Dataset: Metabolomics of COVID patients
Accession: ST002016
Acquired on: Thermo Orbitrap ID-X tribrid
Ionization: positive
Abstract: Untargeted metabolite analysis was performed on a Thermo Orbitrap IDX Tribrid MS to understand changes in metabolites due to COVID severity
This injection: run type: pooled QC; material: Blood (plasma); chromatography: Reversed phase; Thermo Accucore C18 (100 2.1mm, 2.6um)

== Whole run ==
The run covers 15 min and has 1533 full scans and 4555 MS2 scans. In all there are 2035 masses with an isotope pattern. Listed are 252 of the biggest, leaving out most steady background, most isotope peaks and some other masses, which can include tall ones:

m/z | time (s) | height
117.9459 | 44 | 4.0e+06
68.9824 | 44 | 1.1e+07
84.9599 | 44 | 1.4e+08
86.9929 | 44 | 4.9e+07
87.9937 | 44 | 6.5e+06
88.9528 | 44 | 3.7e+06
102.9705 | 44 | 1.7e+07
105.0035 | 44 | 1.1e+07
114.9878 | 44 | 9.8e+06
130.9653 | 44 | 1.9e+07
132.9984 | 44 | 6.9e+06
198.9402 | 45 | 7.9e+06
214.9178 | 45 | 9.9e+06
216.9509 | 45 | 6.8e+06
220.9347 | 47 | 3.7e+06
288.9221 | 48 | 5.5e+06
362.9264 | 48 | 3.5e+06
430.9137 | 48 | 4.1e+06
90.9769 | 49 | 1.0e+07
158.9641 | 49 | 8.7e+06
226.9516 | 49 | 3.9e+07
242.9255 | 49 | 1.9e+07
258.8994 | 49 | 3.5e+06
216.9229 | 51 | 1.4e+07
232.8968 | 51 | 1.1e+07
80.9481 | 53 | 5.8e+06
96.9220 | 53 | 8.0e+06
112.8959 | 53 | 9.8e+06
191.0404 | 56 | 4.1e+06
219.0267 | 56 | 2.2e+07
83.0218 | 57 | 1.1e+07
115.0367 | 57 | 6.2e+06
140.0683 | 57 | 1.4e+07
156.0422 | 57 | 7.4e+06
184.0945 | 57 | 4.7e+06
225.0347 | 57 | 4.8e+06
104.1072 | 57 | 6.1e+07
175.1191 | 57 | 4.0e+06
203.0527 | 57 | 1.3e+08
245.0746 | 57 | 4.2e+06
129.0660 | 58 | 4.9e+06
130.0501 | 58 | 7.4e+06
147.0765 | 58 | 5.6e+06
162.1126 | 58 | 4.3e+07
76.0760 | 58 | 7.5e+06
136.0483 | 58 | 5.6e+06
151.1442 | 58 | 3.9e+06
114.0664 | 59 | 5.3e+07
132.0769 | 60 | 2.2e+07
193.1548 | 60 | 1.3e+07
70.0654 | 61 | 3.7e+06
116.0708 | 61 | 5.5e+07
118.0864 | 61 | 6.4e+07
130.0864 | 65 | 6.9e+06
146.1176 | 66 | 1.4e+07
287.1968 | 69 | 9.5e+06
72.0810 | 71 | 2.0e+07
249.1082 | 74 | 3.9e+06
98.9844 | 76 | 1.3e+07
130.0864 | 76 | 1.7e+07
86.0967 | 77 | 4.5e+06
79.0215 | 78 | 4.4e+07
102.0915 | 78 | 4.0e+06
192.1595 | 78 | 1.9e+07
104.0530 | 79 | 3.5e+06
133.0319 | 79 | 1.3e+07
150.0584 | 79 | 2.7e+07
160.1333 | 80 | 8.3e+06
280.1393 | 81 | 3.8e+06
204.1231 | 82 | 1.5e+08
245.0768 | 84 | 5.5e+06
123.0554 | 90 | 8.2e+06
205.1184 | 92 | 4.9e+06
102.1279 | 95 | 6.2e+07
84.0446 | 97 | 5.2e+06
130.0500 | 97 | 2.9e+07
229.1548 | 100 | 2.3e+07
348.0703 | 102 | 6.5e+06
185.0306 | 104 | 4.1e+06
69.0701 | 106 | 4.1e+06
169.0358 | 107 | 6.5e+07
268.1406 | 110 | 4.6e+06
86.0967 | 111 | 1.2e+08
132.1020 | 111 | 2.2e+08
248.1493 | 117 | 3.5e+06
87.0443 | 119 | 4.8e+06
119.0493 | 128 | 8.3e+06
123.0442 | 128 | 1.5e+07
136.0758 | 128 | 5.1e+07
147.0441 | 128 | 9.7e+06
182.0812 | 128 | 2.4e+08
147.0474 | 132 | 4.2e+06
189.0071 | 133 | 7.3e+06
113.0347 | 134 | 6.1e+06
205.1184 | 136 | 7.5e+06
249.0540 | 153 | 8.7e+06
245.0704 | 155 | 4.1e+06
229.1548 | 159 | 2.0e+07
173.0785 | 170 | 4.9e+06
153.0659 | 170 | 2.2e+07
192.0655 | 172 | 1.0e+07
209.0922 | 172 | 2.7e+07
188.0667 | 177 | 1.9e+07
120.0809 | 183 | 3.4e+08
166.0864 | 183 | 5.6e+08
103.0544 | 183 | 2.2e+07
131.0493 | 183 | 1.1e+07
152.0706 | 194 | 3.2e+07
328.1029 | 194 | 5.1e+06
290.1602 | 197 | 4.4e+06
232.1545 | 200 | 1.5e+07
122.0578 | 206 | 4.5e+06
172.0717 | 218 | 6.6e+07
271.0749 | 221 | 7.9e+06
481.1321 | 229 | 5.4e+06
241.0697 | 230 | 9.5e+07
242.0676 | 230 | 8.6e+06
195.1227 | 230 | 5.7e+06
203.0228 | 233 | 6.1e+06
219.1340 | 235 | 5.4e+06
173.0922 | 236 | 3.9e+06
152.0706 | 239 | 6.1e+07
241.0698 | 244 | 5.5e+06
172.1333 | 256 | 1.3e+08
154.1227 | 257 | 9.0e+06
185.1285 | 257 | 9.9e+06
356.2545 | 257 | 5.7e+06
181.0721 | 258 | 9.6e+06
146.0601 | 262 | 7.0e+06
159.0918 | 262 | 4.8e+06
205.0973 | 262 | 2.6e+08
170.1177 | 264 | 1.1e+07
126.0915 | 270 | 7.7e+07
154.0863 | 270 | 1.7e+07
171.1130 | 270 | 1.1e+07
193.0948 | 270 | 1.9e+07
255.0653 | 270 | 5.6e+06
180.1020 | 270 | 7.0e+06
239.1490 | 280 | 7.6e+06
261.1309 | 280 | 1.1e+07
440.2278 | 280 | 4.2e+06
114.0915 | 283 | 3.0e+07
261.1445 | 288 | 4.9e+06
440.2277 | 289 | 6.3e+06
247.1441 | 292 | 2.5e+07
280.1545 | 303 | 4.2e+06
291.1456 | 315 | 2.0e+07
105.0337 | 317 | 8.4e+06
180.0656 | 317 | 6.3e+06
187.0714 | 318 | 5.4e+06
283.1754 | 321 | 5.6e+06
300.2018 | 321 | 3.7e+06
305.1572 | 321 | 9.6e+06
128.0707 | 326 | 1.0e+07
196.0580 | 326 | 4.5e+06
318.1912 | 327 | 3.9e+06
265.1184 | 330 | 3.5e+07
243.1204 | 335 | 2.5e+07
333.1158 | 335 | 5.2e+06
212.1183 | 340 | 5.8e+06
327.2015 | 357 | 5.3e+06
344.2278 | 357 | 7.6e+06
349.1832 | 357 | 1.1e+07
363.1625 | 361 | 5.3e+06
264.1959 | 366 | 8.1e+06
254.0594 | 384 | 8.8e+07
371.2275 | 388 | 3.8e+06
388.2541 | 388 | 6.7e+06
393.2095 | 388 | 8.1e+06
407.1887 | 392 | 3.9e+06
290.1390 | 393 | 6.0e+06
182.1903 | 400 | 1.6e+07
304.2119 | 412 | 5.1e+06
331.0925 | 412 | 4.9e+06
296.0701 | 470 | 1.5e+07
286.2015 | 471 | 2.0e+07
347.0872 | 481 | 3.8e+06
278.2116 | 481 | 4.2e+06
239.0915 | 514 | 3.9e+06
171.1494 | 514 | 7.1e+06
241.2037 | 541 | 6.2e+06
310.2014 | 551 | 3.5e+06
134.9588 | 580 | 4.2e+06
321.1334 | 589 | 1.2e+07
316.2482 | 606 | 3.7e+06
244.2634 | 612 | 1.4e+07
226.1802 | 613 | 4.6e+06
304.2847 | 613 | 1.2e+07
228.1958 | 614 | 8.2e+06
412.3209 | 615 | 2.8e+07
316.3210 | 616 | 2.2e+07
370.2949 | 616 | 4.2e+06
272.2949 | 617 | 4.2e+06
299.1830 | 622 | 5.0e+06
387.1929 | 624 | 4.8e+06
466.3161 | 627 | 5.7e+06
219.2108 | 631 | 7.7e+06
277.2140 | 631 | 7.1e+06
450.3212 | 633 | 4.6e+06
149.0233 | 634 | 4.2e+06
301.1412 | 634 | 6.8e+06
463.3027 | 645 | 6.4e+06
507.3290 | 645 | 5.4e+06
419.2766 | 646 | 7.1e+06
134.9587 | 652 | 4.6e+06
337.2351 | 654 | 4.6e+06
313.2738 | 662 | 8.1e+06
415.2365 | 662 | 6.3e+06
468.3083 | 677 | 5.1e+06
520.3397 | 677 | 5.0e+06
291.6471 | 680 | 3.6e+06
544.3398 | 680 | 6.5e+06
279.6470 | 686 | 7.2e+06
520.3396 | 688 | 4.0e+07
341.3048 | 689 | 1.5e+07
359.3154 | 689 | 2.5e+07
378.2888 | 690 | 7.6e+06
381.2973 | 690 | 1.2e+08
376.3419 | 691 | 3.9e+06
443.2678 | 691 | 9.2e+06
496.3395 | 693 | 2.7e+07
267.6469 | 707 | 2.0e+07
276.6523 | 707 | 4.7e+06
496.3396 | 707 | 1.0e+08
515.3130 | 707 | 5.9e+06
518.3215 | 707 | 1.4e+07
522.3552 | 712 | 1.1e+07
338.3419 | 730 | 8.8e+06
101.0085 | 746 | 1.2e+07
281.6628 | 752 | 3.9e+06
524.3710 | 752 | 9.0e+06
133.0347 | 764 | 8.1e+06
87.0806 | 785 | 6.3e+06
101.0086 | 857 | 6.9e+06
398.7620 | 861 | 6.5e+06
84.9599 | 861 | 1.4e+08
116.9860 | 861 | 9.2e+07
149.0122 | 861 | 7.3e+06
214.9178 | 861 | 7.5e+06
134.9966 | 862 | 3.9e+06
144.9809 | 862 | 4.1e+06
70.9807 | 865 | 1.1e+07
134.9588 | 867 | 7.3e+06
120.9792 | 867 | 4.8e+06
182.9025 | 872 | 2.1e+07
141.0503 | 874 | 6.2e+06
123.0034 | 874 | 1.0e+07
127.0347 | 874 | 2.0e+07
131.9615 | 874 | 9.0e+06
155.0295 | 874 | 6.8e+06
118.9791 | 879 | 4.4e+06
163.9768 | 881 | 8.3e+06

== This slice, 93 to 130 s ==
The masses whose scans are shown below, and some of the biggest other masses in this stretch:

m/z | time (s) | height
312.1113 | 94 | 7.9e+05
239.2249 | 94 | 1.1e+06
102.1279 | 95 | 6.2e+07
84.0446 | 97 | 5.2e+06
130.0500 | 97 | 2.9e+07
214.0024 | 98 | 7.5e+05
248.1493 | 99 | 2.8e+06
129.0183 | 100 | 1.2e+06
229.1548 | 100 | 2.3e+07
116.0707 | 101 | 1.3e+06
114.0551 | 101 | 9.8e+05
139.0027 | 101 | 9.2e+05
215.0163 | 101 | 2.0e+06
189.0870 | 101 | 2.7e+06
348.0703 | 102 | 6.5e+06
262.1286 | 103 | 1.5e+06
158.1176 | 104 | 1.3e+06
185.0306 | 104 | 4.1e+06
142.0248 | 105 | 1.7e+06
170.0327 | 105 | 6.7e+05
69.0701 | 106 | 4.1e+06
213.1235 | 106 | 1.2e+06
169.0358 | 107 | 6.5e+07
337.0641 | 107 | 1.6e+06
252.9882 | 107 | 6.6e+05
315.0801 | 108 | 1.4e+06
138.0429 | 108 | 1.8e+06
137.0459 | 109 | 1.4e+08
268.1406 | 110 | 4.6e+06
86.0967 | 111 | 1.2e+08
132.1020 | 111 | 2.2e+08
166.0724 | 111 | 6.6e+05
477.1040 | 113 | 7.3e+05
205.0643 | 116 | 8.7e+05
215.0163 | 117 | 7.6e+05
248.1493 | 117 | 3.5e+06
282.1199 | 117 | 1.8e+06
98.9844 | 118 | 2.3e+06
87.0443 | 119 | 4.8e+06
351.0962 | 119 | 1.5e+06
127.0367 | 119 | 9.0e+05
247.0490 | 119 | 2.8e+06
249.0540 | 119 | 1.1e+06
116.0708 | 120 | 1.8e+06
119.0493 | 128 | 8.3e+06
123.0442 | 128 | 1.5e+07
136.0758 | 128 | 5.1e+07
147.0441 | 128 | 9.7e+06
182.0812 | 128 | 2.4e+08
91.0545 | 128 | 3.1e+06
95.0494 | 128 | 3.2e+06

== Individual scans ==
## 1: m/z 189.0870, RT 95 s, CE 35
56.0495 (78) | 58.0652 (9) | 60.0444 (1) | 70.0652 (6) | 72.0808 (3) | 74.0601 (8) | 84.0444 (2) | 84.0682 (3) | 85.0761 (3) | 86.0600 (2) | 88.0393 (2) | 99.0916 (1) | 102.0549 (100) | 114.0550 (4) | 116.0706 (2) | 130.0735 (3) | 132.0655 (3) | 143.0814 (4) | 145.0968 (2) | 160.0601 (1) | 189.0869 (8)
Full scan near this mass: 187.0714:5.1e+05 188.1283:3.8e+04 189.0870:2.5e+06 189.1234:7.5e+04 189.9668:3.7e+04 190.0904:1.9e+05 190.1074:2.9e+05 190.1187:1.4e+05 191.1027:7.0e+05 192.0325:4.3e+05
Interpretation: Tentatively 2-[3-(carboxymethyl)imidazolidin-1-yl]acetic acid, O=C(O)CN1CCN(CC(=O)O)C1 (C7H12N2O4, [M+H]+). Estimated probability 0.62. Likely class: Carboxylic acids and derivatives.
Ranked candidates for C7H12N2O4 [M+H]+: 0.62 2-[3-(carboxymethyl)imidazolidin-1-yl]acetic acid, O=C(O)CN1CCN(CC(=O)O)C1; 0.38 something else
Annotated peaks: m/z 189.0869 C7H13N2O4+ precursor; m/z 143.0814 C6H11N2O2+ (loss of CH2O2); m/z 102.0549 C4H8NO2+ (loss of C3H5NO2); m/z 74.0601 C3H8NO+; m/z 70.0652 C4H8N+; m/z 58.0652 C3H8N+; m/z 56.0495 C3H6N+

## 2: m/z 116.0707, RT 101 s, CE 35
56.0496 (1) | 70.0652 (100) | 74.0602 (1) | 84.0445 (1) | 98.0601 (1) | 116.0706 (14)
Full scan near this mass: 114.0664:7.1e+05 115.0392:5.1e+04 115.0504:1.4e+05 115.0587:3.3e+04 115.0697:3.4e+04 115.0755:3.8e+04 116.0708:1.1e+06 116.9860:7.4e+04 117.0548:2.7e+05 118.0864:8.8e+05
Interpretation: Ion C5H10NO2+, likely [M+H]+ of C5H9NO2; structure open. Estimated probability 0.77. Likely class: Carboxylic acids and derivatives.
Ranked candidates for C5H9NO2 [M+H]+: 0.06 1-methylazetidine-2-carboxylic acid, CN1CCC1C(=O)O; 0.04 Proline, O=C(O)C1CCCN1; 0.90 something else
Annotated peaks: m/z 116.0706 C5H10NO2+ precursor; m/z 70.0652 C4H8N+ (loss of CH2O2)

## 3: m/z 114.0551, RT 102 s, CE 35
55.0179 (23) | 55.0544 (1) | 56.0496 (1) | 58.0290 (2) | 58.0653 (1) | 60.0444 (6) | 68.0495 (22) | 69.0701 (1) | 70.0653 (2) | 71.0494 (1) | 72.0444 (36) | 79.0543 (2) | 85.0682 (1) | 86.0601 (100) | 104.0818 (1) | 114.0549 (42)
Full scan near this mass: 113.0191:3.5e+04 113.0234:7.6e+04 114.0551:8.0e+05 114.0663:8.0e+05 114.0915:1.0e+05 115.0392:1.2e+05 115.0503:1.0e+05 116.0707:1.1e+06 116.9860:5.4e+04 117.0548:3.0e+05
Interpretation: Composition C5H8NO2+; not identified further. May be an in-source fragment. Estimated probability 1.00.
Annotated peaks: m/z 114.0549 C5H8NO2+ precursor; m/z 86.0601 C4H8NO+ (loss of CO); m/z 72.0444 C3H6NO+ (loss of C2H2O); m/z 68.0495 C4H6N+ (loss of CH2O2); m/z 60.0444 C2H6NO+ (loss of C3H2O); m/z 55.0179 C3H3O+ (loss of C2H5NO)

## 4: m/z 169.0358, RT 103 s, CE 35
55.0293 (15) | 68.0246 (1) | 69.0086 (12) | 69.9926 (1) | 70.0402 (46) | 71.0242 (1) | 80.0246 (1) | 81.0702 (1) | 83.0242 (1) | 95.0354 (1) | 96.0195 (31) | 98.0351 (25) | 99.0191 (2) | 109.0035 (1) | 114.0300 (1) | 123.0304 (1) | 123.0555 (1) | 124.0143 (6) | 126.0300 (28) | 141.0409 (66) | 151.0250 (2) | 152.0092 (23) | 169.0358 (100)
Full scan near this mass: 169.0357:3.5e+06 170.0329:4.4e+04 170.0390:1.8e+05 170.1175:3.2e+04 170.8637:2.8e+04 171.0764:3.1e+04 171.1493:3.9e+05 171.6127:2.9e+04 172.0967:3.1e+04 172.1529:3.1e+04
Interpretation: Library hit: Uric acid; C5H4N4O3; [M+H]+; O=c1[nH]c(=O)c2[nH]c(=O)[nH]c2[nH]1. Compound class: Imidazopyrimidines.
Annotated peaks: m/z 169.0358 C5H5N4O3+ precursor; m/z 151.0250 C5H3N4O2+ (loss of H2O); m/z 141.0409 C4H5N4O2+ (loss of CO); m/z 126.0300 C4H4N3O2+ (loss of HNCO); m/z 124.0143 C4H2N3O2+ (loss of CH3NO); m/z 123.0304 C4H3N4O+ (loss of CH2O2); m/z 99.0191 C3H3N2O2+ (loss of C2H2N2O); m/z 98.0351 C3H4N3O+ (loss of C2HNO2); m/z 96.0195 C3H2N3O+ (loss of C2H3NO2); m/z 83.0242 C3H3N2O+ (loss of C2H2N2O2); m/z 69.9926 C2NO2+ (loss of C3H5N3O); m/z 69.0086 C2HN2O+; m/z 55.0293 C2H3N2+

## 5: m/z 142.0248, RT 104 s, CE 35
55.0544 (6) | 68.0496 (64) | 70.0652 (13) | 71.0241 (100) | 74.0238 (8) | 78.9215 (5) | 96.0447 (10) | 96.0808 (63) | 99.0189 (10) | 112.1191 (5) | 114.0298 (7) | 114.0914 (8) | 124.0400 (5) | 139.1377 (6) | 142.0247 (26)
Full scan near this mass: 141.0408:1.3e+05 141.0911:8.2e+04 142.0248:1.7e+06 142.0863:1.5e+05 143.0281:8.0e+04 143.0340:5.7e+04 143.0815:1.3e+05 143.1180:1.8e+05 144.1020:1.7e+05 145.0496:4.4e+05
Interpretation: Ion C4H4N3O3+, likely [M+H]+ of C4H3N3O3; structure open.

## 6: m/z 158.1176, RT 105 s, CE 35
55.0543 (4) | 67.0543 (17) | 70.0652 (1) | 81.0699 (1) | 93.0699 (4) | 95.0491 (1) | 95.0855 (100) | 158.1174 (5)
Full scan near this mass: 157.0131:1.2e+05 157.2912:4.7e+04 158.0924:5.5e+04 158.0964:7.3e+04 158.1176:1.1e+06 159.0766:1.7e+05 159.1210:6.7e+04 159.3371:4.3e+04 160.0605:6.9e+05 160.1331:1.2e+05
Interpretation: Composition C8H16NO2+; not identified further. Estimated probability 1.00.
Annotated peaks: m/z 158.1174 C8H16NO2+ precursor; m/z 95.0855 C7H11+ (loss of CH5NO2); m/z 67.0543 C5H7+ (loss of C3H9NO2); m/z 55.0543 C4H7+

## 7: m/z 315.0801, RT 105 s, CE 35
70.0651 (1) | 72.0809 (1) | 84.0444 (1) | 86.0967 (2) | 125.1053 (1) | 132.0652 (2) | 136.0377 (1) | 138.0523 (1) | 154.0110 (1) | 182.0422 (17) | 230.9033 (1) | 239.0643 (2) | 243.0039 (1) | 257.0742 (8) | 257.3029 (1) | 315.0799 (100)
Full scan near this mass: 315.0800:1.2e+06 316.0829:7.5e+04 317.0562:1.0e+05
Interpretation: Level 3: C10H16N2O8 | [M+Na]+ | EDTA or isomer | O=C(O)CN(CCN(CC(=O)O)CC(=O)O)CC(=O)O. Belongs to Carboxylic acids and derivatives.
Annotated peaks: m/z 315.0799 C10H16N2NaO8+ precursor; m/z 257.0742 C8H14N2NaO6+ (loss of C2H2O2); m/z 239.0643 C8H12N2NaO5+ (loss of C2H4O3); m/z 182.0422 C6H9NNaO4+; m/z 154.0110 C4H5NNaO4+; m/z 138.0523 C5H9NNaO2+; m/z 72.0809 C4H10N+

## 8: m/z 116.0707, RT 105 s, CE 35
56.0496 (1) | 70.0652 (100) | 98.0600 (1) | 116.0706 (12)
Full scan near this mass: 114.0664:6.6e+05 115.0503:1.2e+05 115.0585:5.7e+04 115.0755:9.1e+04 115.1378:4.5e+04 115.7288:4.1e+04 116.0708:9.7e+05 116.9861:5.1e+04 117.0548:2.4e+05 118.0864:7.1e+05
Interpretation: Composition C5H10NO2+; not identified further. Estimated probability 1.00. Likely class: Carboxylic acids and derivatives. May be an in-source fragment.
Annotated peaks: m/z 116.0706 C5H10NO2+ precursor; m/z 70.0652 C4H8N+ (loss of CH2O2)

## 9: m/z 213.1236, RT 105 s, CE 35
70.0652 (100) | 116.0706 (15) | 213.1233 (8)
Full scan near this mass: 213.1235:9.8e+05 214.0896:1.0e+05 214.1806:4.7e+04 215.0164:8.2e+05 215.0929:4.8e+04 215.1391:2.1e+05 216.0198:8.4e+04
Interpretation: Tentatively Pro-Pro, O=C(O)C1CCCN1C(=O)C1CCCN1 or a related isomer (C10H16N2O3, [M+H]+). Estimated probability 0.51. Likely class: Carboxylic acids and derivatives.
Ranked candidates for C10H16N2O3 [M+H]+: 0.39 Pro-Pro, O=C(O)C1CCCN1C(=O)C1CCCN1; 0.61 something else
Annotated peaks: m/z 213.1233 C10H17N2O3+ precursor; m/z 116.0706 C5H10NO2+ (loss of C5H7NO); m/z 70.0652 C4H8N+

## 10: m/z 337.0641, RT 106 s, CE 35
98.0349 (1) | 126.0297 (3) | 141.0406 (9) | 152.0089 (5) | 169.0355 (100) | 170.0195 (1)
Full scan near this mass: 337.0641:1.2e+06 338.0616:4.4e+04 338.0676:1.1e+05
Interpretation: Elutes with scan 4, and the two masses fit one molecule, C5H4N4O3, as [M+H]+ there and [2M+H]+ here. The ion is then C10H9N8O6+.
Annotated peaks: m/z 169.0355 C5H5N4O3+; m/z 141.0406 C4H5N4O2+

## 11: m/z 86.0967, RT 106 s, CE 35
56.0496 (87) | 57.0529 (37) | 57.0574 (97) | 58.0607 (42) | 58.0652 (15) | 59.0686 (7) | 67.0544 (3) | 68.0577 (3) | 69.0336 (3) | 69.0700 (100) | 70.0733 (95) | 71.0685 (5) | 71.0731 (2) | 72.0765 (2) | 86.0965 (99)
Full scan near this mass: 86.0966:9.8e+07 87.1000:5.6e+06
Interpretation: Tentative composition C5H12N+. Estimated probability 0.51.
Annotated peaks: m/z 86.0965 C5H12N+ precursor; m/z 69.0700 C5H9+ (loss of NH3); m/z 58.0652 C3H8N+ (loss of C2H4); m/z 56.0496 C3H6N+ (loss of C2H6)

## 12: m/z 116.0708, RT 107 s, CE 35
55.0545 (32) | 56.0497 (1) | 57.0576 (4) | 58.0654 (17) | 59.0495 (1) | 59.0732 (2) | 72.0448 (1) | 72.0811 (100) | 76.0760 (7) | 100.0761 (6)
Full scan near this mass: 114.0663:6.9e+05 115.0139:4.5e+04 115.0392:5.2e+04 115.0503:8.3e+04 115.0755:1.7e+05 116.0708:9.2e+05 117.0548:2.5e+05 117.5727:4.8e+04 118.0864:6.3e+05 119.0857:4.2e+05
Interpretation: Composition C5H10NO2+; not identified further. Estimated probability 1.00.
Annotated peaks: m/z 72.0811 C4H10N+ (loss of CO2); m/z 58.0654 C3H8N+ (loss of C2H2O2); m/z 55.0545 C4H7+ (loss of CH3NO2)

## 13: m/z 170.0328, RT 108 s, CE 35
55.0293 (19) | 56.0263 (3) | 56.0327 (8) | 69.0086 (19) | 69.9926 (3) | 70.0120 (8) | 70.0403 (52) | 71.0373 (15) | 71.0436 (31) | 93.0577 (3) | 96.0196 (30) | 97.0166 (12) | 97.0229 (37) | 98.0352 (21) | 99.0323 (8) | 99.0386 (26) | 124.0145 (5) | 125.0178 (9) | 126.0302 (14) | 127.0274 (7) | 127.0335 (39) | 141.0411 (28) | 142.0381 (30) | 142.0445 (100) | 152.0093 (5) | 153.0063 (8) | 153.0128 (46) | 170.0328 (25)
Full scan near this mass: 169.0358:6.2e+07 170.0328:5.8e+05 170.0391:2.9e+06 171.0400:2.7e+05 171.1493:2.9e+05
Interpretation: Fragments with one fitting formula: 98.0352 C3H4N3O+, 96.0196 C3H2N3O+, 70.0403 C2H4N3+, 69.0086 C2HN2O+, 55.0293 C2H3N2+. The spectrum may be mixed.

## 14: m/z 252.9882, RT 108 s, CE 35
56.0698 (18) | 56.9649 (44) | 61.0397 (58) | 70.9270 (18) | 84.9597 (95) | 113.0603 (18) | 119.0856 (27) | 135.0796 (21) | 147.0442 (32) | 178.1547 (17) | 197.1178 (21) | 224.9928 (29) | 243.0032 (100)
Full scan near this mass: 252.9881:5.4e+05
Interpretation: Neutral losses: CO to 224.9928.

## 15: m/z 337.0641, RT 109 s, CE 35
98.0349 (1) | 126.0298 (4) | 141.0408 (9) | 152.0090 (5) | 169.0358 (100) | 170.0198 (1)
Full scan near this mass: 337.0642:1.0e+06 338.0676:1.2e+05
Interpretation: Appears at about the same time as scan 4, and the two masses fit one molecule, C5H4N4O3, as [M+H]+ there and [2M+H]+ here. The ion is then C10H9N8O6+.
Annotated peaks: m/z 169.0358 C5H5N4O3+; m/z 141.0408 C4H5N4O2+

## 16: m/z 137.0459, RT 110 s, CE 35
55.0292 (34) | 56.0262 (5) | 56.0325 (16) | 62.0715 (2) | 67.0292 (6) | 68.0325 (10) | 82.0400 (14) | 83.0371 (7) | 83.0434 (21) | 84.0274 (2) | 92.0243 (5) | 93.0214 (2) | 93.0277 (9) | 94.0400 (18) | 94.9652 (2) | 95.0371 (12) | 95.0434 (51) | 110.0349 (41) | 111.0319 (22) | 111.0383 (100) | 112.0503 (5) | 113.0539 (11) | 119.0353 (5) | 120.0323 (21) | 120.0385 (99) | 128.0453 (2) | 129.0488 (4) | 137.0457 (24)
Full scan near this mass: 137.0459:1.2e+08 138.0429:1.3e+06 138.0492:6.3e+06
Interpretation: Composition C5H5N4O+; not identified further. Much of the strong signal is not assigned to this ion.

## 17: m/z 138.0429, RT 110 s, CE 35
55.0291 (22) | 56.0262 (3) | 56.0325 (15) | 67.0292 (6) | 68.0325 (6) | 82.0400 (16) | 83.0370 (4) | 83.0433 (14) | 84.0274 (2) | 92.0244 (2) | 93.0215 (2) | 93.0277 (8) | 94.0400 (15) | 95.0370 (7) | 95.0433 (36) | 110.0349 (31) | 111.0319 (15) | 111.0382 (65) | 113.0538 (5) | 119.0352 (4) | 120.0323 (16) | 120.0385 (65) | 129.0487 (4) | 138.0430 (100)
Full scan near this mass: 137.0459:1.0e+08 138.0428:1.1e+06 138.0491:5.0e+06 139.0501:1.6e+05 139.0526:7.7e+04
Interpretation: Fragments with one fitting formula: 110.0349 C4H4N3O+, 94.0400 C4H4N3+, 82.0400 C3H4N3+, 67.0292 C3H3N2+, 55.0291 C2H3N2+. The spectrum may be mixed.

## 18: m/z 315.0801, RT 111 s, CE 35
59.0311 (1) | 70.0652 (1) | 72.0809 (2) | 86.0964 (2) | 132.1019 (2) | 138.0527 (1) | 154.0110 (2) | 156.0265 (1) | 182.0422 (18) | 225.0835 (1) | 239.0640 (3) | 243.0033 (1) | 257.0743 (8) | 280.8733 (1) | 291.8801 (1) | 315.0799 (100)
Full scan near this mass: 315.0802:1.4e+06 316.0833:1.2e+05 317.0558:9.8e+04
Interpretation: Putatively EDTA (C10H16N2O8, [M+Na]+): O=C(O)CN(CCN(CC(=O)O)CC(=O)O)CC(=O)O. Compound class: Organic acids and derivatives / Carboxylic acids and derivatives.
Annotated peaks: m/z 315.0799 C10H16N2NaO8+ precursor; m/z 257.0743 C8H14N2NaO6+ (loss of C2H2O2); m/z 239.0640 C8H12N2NaO5+ (loss of C2H4O3); m/z 182.0422 C6H9NNaO4+; m/z 156.0265 C4H7NNaO4+; m/z 154.0110 C4H5NNaO4+; m/z 138.0527 C5H9NNaO2+; m/z 72.0809 C4H10N+

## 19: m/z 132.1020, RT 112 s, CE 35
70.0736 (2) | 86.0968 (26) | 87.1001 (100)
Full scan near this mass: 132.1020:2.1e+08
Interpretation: Composition C6H14NO2+; not identified further. Much of the strong signal is not assigned to this ion.

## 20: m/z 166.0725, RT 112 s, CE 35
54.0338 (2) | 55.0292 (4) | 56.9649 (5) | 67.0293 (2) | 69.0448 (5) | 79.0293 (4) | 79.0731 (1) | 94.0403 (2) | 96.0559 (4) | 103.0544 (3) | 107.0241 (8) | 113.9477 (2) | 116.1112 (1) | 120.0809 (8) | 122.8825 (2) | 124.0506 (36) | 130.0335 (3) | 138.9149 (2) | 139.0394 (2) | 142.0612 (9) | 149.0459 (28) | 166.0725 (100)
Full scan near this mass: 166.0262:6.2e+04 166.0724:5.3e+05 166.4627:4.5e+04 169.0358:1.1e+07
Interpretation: Formula C6H7N5O, ion [M+H]+. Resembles 7-MeG (c12c(O)nc(=N)[nH]c1ncn2C) but not peak for peak; possibly an isomer. Class: Imidazopyrimidines.
Annotated peaks: m/z 166.0725 C6H8N5O+ precursor; m/z 149.0459 C6H5N4O+ (loss of NH3); m/z 124.0506 C5H6N3O+ (loss of CH2N2); m/z 107.0241 C5H3N2O+ (loss of CH5N3); m/z 96.0559 C4H6N3+ (loss of C2H2N2O); m/z 94.0403 C4H4N3+ (loss of C2H4N2O); m/z 79.0293 C4H3N2+ (loss of C2H5N3O); m/z 69.0448 C3H5N2+ (loss of C3H3N3O); m/z 67.0293 C3H3N2+ (loss of C3H5N3O); m/z 55.0292 C2H3N2+

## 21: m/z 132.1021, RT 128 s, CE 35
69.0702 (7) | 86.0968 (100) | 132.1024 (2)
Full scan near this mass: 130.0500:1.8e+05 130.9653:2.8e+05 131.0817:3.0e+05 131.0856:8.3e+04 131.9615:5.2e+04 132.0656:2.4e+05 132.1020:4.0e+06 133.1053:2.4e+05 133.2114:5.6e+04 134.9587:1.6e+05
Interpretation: Tentatively Isoleucine, CCC(C)C(N)C(=O)O or a related isomer (C6H13NO2, [M+H]+). Estimated probability 0.53. Likely class: Carboxylic acids and derivatives.
Annotated peaks: m/z 132.1024 C6H14NO2+ precursor; m/z 86.0968 C5H12N+ (loss of CH2O2); m/z 69.0702 C5H9+ (loss of CH5NO2)

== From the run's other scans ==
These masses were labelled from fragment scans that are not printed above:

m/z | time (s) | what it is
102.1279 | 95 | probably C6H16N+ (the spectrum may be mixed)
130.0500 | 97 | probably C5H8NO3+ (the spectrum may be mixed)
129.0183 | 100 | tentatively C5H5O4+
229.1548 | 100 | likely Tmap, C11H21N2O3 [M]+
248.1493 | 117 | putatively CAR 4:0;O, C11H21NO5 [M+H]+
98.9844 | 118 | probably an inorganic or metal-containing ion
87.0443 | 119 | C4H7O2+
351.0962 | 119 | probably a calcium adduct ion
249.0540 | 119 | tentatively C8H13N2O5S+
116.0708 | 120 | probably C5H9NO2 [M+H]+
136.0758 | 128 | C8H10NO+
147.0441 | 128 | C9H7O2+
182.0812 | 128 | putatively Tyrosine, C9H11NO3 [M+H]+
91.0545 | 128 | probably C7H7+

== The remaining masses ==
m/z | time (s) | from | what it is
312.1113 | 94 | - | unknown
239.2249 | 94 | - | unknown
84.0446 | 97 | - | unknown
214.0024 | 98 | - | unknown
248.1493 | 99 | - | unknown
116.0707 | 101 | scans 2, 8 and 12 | probably C5H9NO2 [M+H]+
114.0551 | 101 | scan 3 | C5H8NO2+
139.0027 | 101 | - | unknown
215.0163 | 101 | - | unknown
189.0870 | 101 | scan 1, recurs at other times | tentatively 2-[3-(carboxymethyl)imidazolidin-1-yl]acetic acid, C7H12N2O4 [M+H]+ (perhaps background, or a peak's tail)
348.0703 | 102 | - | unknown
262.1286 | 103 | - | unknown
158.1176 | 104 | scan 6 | C8H16NO2+
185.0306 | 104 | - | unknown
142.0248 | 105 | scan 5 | probably C4H3N3O3 [M+H]+
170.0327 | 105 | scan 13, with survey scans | probably an isotope peak of 169.0358
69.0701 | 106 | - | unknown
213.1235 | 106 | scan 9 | tentatively Pro-Pro or an isomer, C10H16N2O3 [M+H]+
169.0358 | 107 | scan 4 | putatively Uric acid, C5H4N4O3 [M+H]+
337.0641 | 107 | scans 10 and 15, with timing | probably [2M+H]+ of the molecule that gives 169.0358 (putatively Uric acid)
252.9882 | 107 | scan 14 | unknown
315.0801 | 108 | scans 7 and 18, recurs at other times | putatively EDTA, C10H16N2O8 [M+Na]+, usually a lab contaminant (perhaps background, or a peak's tail)
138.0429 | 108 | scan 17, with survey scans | probably an isotope peak of 137.0459
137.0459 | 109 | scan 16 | probably C5H5N4O+ (the spectrum may be mixed)
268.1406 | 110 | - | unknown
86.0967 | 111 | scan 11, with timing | C5H12N+, probably an in-source fragment of the molecule that gives 132.1020 (tentatively Isoleucine or an isomer)
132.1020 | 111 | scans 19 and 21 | tentatively Isoleucine or an isomer, C6H13NO2 [M+H]+
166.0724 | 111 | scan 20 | tentatively 7-MeG or an isomer, C6H7N5O [M+H]+
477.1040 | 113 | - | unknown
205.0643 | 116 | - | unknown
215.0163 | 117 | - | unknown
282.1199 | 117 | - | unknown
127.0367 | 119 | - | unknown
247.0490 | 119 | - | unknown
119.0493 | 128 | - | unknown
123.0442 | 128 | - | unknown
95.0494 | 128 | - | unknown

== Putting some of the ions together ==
- At 107 s, 2 masses probably come from one molecule, putatively Uric acid (C5H4N4O3): 169.0358 [M+H]+ and 337.0641 [2M+H]+.
- At 111 s, 2 masses probably come from one molecule, tentatively Isoleucine or an isomer (C6H13NO2): 132.1020 [M+H]+ and 86.0967 fragment.